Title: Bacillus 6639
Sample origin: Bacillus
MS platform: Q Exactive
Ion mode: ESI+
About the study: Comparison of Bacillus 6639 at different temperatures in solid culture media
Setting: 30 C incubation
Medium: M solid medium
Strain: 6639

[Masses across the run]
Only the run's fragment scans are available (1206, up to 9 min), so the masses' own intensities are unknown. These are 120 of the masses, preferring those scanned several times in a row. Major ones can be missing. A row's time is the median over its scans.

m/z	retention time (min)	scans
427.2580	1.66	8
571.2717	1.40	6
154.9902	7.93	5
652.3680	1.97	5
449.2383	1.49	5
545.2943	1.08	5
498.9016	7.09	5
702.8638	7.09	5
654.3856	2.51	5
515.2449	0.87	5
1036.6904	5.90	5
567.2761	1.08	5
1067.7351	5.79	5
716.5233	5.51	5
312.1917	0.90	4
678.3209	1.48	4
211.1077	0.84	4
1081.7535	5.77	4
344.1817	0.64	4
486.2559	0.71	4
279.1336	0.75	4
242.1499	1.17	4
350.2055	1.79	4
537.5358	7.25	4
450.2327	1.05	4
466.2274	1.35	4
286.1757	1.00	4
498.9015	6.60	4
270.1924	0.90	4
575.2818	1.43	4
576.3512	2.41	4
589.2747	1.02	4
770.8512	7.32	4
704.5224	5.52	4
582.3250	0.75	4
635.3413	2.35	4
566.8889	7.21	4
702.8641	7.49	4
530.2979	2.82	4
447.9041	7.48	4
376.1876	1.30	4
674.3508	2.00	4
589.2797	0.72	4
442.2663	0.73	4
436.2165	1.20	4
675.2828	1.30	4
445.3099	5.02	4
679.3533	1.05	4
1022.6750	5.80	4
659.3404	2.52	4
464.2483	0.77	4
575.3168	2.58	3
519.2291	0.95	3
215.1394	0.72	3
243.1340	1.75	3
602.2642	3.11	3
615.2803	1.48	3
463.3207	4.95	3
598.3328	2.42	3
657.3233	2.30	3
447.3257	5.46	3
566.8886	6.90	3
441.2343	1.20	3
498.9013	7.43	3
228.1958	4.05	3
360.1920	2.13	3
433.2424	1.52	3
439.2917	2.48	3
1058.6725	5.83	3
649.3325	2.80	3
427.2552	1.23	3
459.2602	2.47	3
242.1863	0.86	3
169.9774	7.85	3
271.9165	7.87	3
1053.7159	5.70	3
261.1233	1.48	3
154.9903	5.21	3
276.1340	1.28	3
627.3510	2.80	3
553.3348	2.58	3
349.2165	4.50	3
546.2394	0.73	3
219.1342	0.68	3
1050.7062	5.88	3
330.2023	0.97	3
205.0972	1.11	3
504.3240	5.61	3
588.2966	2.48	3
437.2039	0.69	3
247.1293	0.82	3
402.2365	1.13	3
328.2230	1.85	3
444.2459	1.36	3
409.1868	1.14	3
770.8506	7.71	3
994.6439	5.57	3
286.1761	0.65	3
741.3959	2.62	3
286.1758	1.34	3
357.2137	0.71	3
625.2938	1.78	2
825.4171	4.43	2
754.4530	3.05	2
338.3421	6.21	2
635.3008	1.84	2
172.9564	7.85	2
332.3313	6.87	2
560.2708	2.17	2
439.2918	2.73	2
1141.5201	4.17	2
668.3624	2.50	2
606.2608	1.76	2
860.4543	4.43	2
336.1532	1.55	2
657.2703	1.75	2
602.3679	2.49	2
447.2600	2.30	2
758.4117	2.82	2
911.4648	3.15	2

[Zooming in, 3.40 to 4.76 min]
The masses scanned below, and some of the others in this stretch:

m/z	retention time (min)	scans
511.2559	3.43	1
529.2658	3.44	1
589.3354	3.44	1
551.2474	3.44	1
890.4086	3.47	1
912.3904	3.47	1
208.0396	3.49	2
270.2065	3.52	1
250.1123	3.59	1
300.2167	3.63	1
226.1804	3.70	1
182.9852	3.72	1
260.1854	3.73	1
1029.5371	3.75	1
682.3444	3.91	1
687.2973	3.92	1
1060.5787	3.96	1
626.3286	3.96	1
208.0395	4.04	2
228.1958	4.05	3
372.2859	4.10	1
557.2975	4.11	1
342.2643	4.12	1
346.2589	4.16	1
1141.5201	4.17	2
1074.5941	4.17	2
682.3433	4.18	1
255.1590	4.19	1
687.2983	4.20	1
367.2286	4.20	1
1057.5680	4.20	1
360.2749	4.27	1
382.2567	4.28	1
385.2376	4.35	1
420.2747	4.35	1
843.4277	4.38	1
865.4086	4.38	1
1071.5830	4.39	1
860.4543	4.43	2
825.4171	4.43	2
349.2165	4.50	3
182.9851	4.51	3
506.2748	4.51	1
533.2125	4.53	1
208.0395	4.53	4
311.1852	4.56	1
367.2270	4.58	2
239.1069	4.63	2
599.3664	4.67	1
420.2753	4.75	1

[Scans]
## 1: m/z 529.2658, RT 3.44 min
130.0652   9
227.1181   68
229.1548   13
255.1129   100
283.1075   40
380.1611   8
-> Ion C27H37N4O7+, likely [M+H]+ of C27H36N4O7; structure open. Another ion of the same compound would help confirm this.

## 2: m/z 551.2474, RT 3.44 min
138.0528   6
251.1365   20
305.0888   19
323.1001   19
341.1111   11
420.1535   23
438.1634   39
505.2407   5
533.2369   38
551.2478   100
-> Appears at about the same time as scan 1, and the two masses fit one molecule, C27H36N4O7, as [M+H]+ there and [M+Na]+ here. So this ion is probably C27H36N4NaO7+.

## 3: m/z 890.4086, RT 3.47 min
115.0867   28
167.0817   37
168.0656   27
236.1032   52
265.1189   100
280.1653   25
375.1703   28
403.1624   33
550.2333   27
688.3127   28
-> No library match. No formula scored well. Small ions: 168.0656 C8H10NO3+, 167.0817 C8H11N2O2+, 115.0867 C5H11N2O+.

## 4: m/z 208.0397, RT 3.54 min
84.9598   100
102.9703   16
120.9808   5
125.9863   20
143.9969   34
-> Reads as calcium adduct ion (CaC7H10N3O2+).

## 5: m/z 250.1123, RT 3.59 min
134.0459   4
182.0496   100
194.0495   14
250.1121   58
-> [M+H]+ of C11H15N5S; best candidate, uncertain: N-(3-methylbut-2-enyl)-2-methylsulfanyl-7H-purin-6-amine, CSc1nc(NCC=C(C)C)c2[nH]cnc2n1.
Structure candidates for C11H15N5S [M+H]+, most likely first:
N-(3-methylbut-2-enyl)-2-methylsulfanyl-7H-purin-6-amine, CSc1nc(NCC=C(C)C)c2[nH]cnc2n1: 0.61
something else: 0.39

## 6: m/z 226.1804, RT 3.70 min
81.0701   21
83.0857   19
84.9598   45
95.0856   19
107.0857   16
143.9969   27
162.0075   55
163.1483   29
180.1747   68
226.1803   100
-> Ion formula probably C13H24NO2+.

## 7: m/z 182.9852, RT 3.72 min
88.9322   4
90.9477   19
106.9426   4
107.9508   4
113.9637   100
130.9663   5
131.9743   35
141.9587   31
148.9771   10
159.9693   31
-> Likely inorganic or metal-containing ion.

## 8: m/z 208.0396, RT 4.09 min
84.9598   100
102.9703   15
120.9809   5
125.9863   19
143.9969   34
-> Reads as calcium adduct ion (CaC7H10N3O2+).

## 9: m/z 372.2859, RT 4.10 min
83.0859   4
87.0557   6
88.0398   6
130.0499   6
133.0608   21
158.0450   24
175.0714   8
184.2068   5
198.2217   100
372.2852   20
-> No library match. Formula candidates: C19H38N3O4+, score 0.85. Top candidate: [M+H]+ of C19H37N3O4. Small ions: 158.0450 C6H8NO4+, 130.0499 C5H8NO3+, 88.0398 C3H6NO2+, 87.0557 C3H7N2O+.

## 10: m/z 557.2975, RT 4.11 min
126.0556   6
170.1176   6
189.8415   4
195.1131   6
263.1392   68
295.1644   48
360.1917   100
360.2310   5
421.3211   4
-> Ion C29H41N4O7+, likely [M+H]+ of C29H40N4O7; structure open.

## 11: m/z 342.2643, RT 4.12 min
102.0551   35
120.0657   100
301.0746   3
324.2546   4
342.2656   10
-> Composition C19H36NO4+; not identified further.

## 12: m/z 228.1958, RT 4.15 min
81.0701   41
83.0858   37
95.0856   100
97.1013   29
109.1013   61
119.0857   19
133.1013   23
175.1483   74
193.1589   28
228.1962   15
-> Composition C13H26NO2+; not identified further.

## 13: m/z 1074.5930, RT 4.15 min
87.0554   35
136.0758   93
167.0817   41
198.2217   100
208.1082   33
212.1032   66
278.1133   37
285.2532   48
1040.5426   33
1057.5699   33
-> Ion formula probably C49H80N13O14+.

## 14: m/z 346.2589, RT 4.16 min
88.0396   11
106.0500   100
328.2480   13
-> Ion C18H36NO5+, likely [M+H]+ of C18H35NO5; structure open.

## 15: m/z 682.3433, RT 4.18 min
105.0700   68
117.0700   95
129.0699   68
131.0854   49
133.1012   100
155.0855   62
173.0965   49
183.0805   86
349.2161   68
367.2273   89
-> Tentatively Macrolactin W, CC1CCCC=CC=CC(O)CC(O)CC=CC=CC(OC(=O)CCC(=O)OC2OC(CO)C(O)C(O)C2O)CC=CC=CC(=O)O1 or a related isomer (C34H48O13, [M+NH4]+).
Structure candidates for C34H48O13 [M+NH4]+, most likely first:
Macrolactin W, CC1CCCC=CC=CC(O)CC(O)CC=CC=CC(OC(=O)CCC(=O)OC2OC(CO)C(O)C(O)C2O)CC=CC=CC(=O)O1: 0.18
CC1CCCC=CCCC(=O)CC(O)CC=CC=CC(OC2OC(COC(=O)CCC(=O)O)C(O)C(O)C2O)CC=CC=CC(=O)O1: 0.10
something else: 0.72

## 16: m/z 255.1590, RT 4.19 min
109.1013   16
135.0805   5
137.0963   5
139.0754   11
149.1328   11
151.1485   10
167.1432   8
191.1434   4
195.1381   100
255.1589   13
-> Composition C14H23O4+; not identified further.

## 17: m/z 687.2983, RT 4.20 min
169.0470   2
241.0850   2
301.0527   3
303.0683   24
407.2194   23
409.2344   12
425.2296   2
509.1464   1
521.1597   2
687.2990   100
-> Elutes with scan 15, and together they fit one molecule, C34H48O13, as [M+NH4]+ there and [M+Na]+ here. So this ion is probably C34H48NaO13+.
Structure candidates for C34H48O13 [M+Na]+, most likely first:
CC1CCCC=CCCC(=O)CC(O)CC=CC=CC(OC2OC(COC(=O)CCC(=O)O)C(O)C(O)C2O)CC=CC=CC(=O)O1: 0.13
Macrolactin W, CC1CCCC=CC=CC(O)CC(O)CC=CC=CC(OC(=O)CCC(=O)OC2OC(CO)C(O)C(O)C2O)CC=CC=CC(=O)O1: 0.07
something else: 0.80

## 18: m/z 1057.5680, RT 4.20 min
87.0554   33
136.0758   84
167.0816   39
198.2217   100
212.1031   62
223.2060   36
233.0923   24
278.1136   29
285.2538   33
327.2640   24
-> Composition C49H77N12O14+; not identified further.

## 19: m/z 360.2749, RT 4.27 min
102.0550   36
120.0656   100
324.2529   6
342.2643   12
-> Ion C19H38NO5+, likely [M+H]+ of C19H37NO5; structure open. Likely class: Carboxylic acids and derivatives.
Structure candidates for C19H37NO5 [M+H]+, most likely first:
CC(O)C(NC(=O)CCCCCCCCCCCCCCO)C(=O)O (in silico): 0.09
CCCCCCCCCCCCC(O)CC(=O)NC(C(=O)O)C(C)O (in silico): 0.05
4-hydroxy-2-(3-hydroxypentadecanoylamino)butanoic acid, CCCCCCCCCCCCC(O)CC(=O)NC(CCO)C(=O)O (in silico): 0.03
something else: 0.83

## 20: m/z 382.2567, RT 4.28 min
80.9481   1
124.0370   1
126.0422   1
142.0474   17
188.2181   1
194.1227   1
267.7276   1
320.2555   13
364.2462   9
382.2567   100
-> Elutes with scan 19, and the two masses fit one molecule, C19H37NO5, as [M+H]+ there and [M+Na]+ here. That would make the ion C19H37NNaO5+.
Structure candidates for C19H37NO5 [M+Na]+, most likely first:
CCCCCCCCCCCCC(O)CC(=O)NC(C(=O)O)C(C)O (in silico): 0.14
something else: 0.86

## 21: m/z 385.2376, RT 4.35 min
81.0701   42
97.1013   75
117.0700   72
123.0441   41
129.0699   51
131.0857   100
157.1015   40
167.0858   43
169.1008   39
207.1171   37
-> Composition C24H33O4+; not identified further.

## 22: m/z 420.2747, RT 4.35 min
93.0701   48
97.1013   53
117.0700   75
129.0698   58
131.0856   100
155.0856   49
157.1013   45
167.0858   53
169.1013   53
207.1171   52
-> Ion C24H38NO5+, likely [M+NH4]+ of C24H34O5; structure open.
Structure candidates for C24H34O5 [M+NH4]+, most likely first:
Macrolactin A, CC1CCCC=CC=CC(O)CC(O)CC=CC=CC(O)CC=CC=CC(=O)O1: 0.45
Macrolactin L, CC1CCCC(O)C=CC2C(O)CC(O)CC2C=CC=CCC=CC=CC(=O)O1: 0.13
Macrolactin G, CC1CCCC=CC=CC(O)CC(O)CC=CC(O)C=CCC=CC=CC(=O)O1: 0.04
something else: 0.38

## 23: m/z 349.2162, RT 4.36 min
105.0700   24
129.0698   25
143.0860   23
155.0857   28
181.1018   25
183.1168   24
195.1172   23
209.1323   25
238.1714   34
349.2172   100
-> Composition C24H29O2+; not identified further.

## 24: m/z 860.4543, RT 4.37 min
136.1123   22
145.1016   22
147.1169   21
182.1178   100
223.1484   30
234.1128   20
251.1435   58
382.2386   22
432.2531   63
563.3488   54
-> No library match. No formula scored well. Small ions: 147.1169 C11H15+, 145.1016 C11H13+, 136.1123 C9H14N+.

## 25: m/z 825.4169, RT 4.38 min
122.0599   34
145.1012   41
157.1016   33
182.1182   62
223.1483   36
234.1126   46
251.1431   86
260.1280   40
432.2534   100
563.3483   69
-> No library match. No formula scored well. Small ions: 157.1016 C12H13+, 145.1012 C11H13+, 122.0599 C7H8NO+.

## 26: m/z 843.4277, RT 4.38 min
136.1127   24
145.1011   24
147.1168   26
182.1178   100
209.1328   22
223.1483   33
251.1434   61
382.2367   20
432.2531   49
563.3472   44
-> Ion formula probably C44H63N2O14+.

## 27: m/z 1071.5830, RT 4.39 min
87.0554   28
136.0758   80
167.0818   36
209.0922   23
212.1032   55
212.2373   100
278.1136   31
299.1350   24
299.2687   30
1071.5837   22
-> Ion C50H79N12O14+, likely [M+H]+ of C50H78N12O14; structure open.
Structure candidates for C50H78N12O14 [M+H]+, most likely first:
Iturin A6, CC(C)CCCCCCCCCCC1CC(O)=NC(CC(N)=O)C(O)=NC(Cc2ccc(O)cc2)C(O)=NC(CC(N)=O)C(O)=NC(CCC(N)=O)C(=O)N2CCCC2C(O)=NC(CC(N)=O)C(O)=NC(CO)C(O)=N1: 0.12
CCC(C)CCCCCCCCCC1CC(=O)NC(CC(N)=O)C(=O)NC(Cc2ccc(O)cc2)C(=O)NC(CC(N)=O)C(=O)NC(CCC(N)=O)C(=O)N2CCCC2C(=O)NC(CO)C(=O)NC(CC(N)=O)C(=O)N1: 0.03
something else: 0.85

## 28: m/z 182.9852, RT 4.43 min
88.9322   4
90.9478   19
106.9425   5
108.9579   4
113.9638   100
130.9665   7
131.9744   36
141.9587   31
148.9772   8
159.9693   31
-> Likely inorganic or metal-containing ion.

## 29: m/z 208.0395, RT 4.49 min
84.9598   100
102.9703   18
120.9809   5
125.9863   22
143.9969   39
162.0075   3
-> Reads as calcium adduct ion (CaC7H10N3O2+).

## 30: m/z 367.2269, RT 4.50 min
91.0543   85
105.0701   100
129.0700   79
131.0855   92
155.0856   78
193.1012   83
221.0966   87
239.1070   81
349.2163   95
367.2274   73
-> Composition C24H31O3+; not identified further.

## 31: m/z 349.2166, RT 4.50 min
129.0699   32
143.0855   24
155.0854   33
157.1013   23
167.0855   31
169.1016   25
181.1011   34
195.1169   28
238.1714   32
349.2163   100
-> Composition C24H29O2+; not identified further.

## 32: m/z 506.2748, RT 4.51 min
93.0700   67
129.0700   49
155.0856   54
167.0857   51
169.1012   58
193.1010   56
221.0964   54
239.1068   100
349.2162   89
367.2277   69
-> [M+NH4]+ of C27H36O8; best candidate, uncertain: 7-o-malonyl macrolactin A, CC1CCCC=CC=CC(O)CC(O)CC=CC=CC(OC(=O)CC(=O)O)CC=CC=CC(=O)O1.
Structure candidates for C27H36O8 [M+NH4]+, most likely first:
7-o-malonyl macrolactin A, CC1CCCC=CC=CC(O)CC(O)CC=CC=CC(OC(=O)CC(=O)O)CC=CC=CC(=O)O1: 0.60
something else: 0.40

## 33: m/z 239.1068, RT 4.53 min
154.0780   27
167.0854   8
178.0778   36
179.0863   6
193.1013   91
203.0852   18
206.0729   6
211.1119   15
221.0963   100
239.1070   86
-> Composition C16H15O2+; not identified further.

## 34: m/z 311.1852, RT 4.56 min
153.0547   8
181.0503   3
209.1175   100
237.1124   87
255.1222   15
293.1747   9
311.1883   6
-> Ion C17H27O5+, likely [M+H]+ of C17H26O5; structure open.

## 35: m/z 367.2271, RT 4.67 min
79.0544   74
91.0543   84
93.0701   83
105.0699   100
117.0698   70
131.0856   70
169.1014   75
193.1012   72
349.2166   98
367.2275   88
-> Composition C24H31O3+; not identified further.

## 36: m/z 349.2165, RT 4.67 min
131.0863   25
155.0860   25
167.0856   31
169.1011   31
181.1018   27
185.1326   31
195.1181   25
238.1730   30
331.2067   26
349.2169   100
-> Composition C24H29O2+; not identified further.

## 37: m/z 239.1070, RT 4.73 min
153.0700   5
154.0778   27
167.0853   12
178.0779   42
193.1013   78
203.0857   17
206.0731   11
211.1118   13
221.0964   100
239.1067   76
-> Composition C16H15O2+; not identified further.

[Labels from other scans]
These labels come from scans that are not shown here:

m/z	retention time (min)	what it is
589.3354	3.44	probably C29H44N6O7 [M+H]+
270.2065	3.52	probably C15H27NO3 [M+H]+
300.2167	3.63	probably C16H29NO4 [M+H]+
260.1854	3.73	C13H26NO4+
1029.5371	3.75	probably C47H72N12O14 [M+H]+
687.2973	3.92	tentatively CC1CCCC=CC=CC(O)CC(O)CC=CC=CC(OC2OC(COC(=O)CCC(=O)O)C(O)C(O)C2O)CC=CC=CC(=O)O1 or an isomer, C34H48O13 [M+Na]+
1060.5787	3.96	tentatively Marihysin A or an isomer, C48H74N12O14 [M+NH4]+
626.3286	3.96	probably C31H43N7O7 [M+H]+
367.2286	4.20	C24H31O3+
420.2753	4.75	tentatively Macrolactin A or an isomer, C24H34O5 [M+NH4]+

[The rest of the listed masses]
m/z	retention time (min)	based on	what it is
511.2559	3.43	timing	probably [M+H-H2O]+ of the molecule that gives 529.2658 (C27H36N4O7)
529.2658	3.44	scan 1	probably C27H36N4O7 [M+H]+
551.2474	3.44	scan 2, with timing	probably [M+Na]+ of the molecule that gives 529.2658 (C27H36N4O7)
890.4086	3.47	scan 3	unassigned
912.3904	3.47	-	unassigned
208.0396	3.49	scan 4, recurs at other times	probably a calcium adduct ion (perhaps background, or a peak's tail)
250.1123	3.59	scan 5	tentatively N-(3-methylbut-2-enyl)-2-methylsulfanyl-7H-purin-6-amine, C11H15N5S [M+H]+
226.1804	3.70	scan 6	tentatively C13H24NO2+
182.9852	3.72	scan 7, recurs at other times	probably an inorganic or metal-containing ion (perhaps background, or a peak's tail)
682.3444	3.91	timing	probably [M+NH4]+ of the molecule that gives 687.2973 (C34H48O13)
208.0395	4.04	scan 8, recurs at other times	probably a calcium adduct ion (perhaps background, or a peak's tail)
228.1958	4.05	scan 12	C13H26NO2+
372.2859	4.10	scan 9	unassigned
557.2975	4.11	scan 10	probably C29H40N4O7 [M+H]+
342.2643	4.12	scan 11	C19H36NO4+
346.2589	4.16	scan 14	probably C18H35NO5 [M+H]+
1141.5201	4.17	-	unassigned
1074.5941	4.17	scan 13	tentatively C49H80N13O14+
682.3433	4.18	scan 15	tentatively Macrolactin W or an isomer, C34H48O13 [M+NH4]+
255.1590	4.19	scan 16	C14H23O4+
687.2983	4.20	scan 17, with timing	probably [M+Na]+ of the molecule that gives 682.3433 (tentatively Macrolactin W or an isomer)
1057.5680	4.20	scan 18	C49H77N12O14+
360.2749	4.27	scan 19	probably C19H37NO5 [M+H]+
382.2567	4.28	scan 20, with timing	probably [M+Na]+ of the molecule that gives 360.2749 (C19H37NO5)
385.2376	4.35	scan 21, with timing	probably [M+H-H2O]+ of the molecule that gives 420.2747 (C24H34O5)
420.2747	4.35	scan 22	probably C24H34O5 [M+NH4]+
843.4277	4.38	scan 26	tentatively C44H63N2O14+
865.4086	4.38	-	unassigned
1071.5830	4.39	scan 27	probably C50H78N12O14 [M+H]+
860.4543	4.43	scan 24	unassigned
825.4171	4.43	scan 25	unassigned
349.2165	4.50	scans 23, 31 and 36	C24H29O2+
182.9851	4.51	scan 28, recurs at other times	probably an inorganic or metal-containing ion (perhaps background, or a peak's tail)
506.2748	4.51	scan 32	tentatively 7-o-malonyl macrolactin A, C27H36O8 [M+NH4]+
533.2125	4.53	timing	probably [M+2Na-H]+ of the molecule that gives 506.2748 (tentatively 7-o-malonyl macrolactin A)
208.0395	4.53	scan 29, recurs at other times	probably a calcium adduct ion (perhaps background, or a peak's tail)
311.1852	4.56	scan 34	probably C17H26O5 [M+H]+
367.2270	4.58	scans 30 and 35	C24H31O3+
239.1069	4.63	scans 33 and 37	C16H15O2+
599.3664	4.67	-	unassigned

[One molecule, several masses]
- At 3.44 min, 3 masses probably come from one molecule, C27H36N4O7: 529.2658 [M+H]+, 551.2474 [M+Na]+ and 511.2559 [M+H-H2O]+.
- At 3.92 min, 2 masses probably come from one molecule, tentatively CC1CCCC=CC=CC(O)CC(O)CC=CC=CC(OC2OC(COC(=O)CCC(=O)O)C(O)C(O)C2O)CC=CC=CC(=O)O1 or an isomer (C34H48O13): 687.2973 [M+Na]+ and 682.3444 [M+NH4]+.
- At 4.18 min, 2 masses probably come from one molecule, tentatively Macrolactin W or an isomer (C34H48O13): 682.3433 [M+NH4]+ and 687.2983 [M+Na]+.
- At 4.27 min, 2 masses probably come from one molecule, C19H37NO5: 360.2749 [M+H]+ and 382.2567 [M+Na]+.
- At 4.35 min, 2 masses probably come from one molecule, C24H34O5: 420.2747 [M+NH4]+ and 385.2376 [M+H-H2O]+.
- At 4.51 min, 2 masses probably come from one molecule, tentatively 7-o-malonyl macrolactin A (C27H36O8): 506.2748 [M+NH4]+ and 533.2125 [M+2Na-H]+.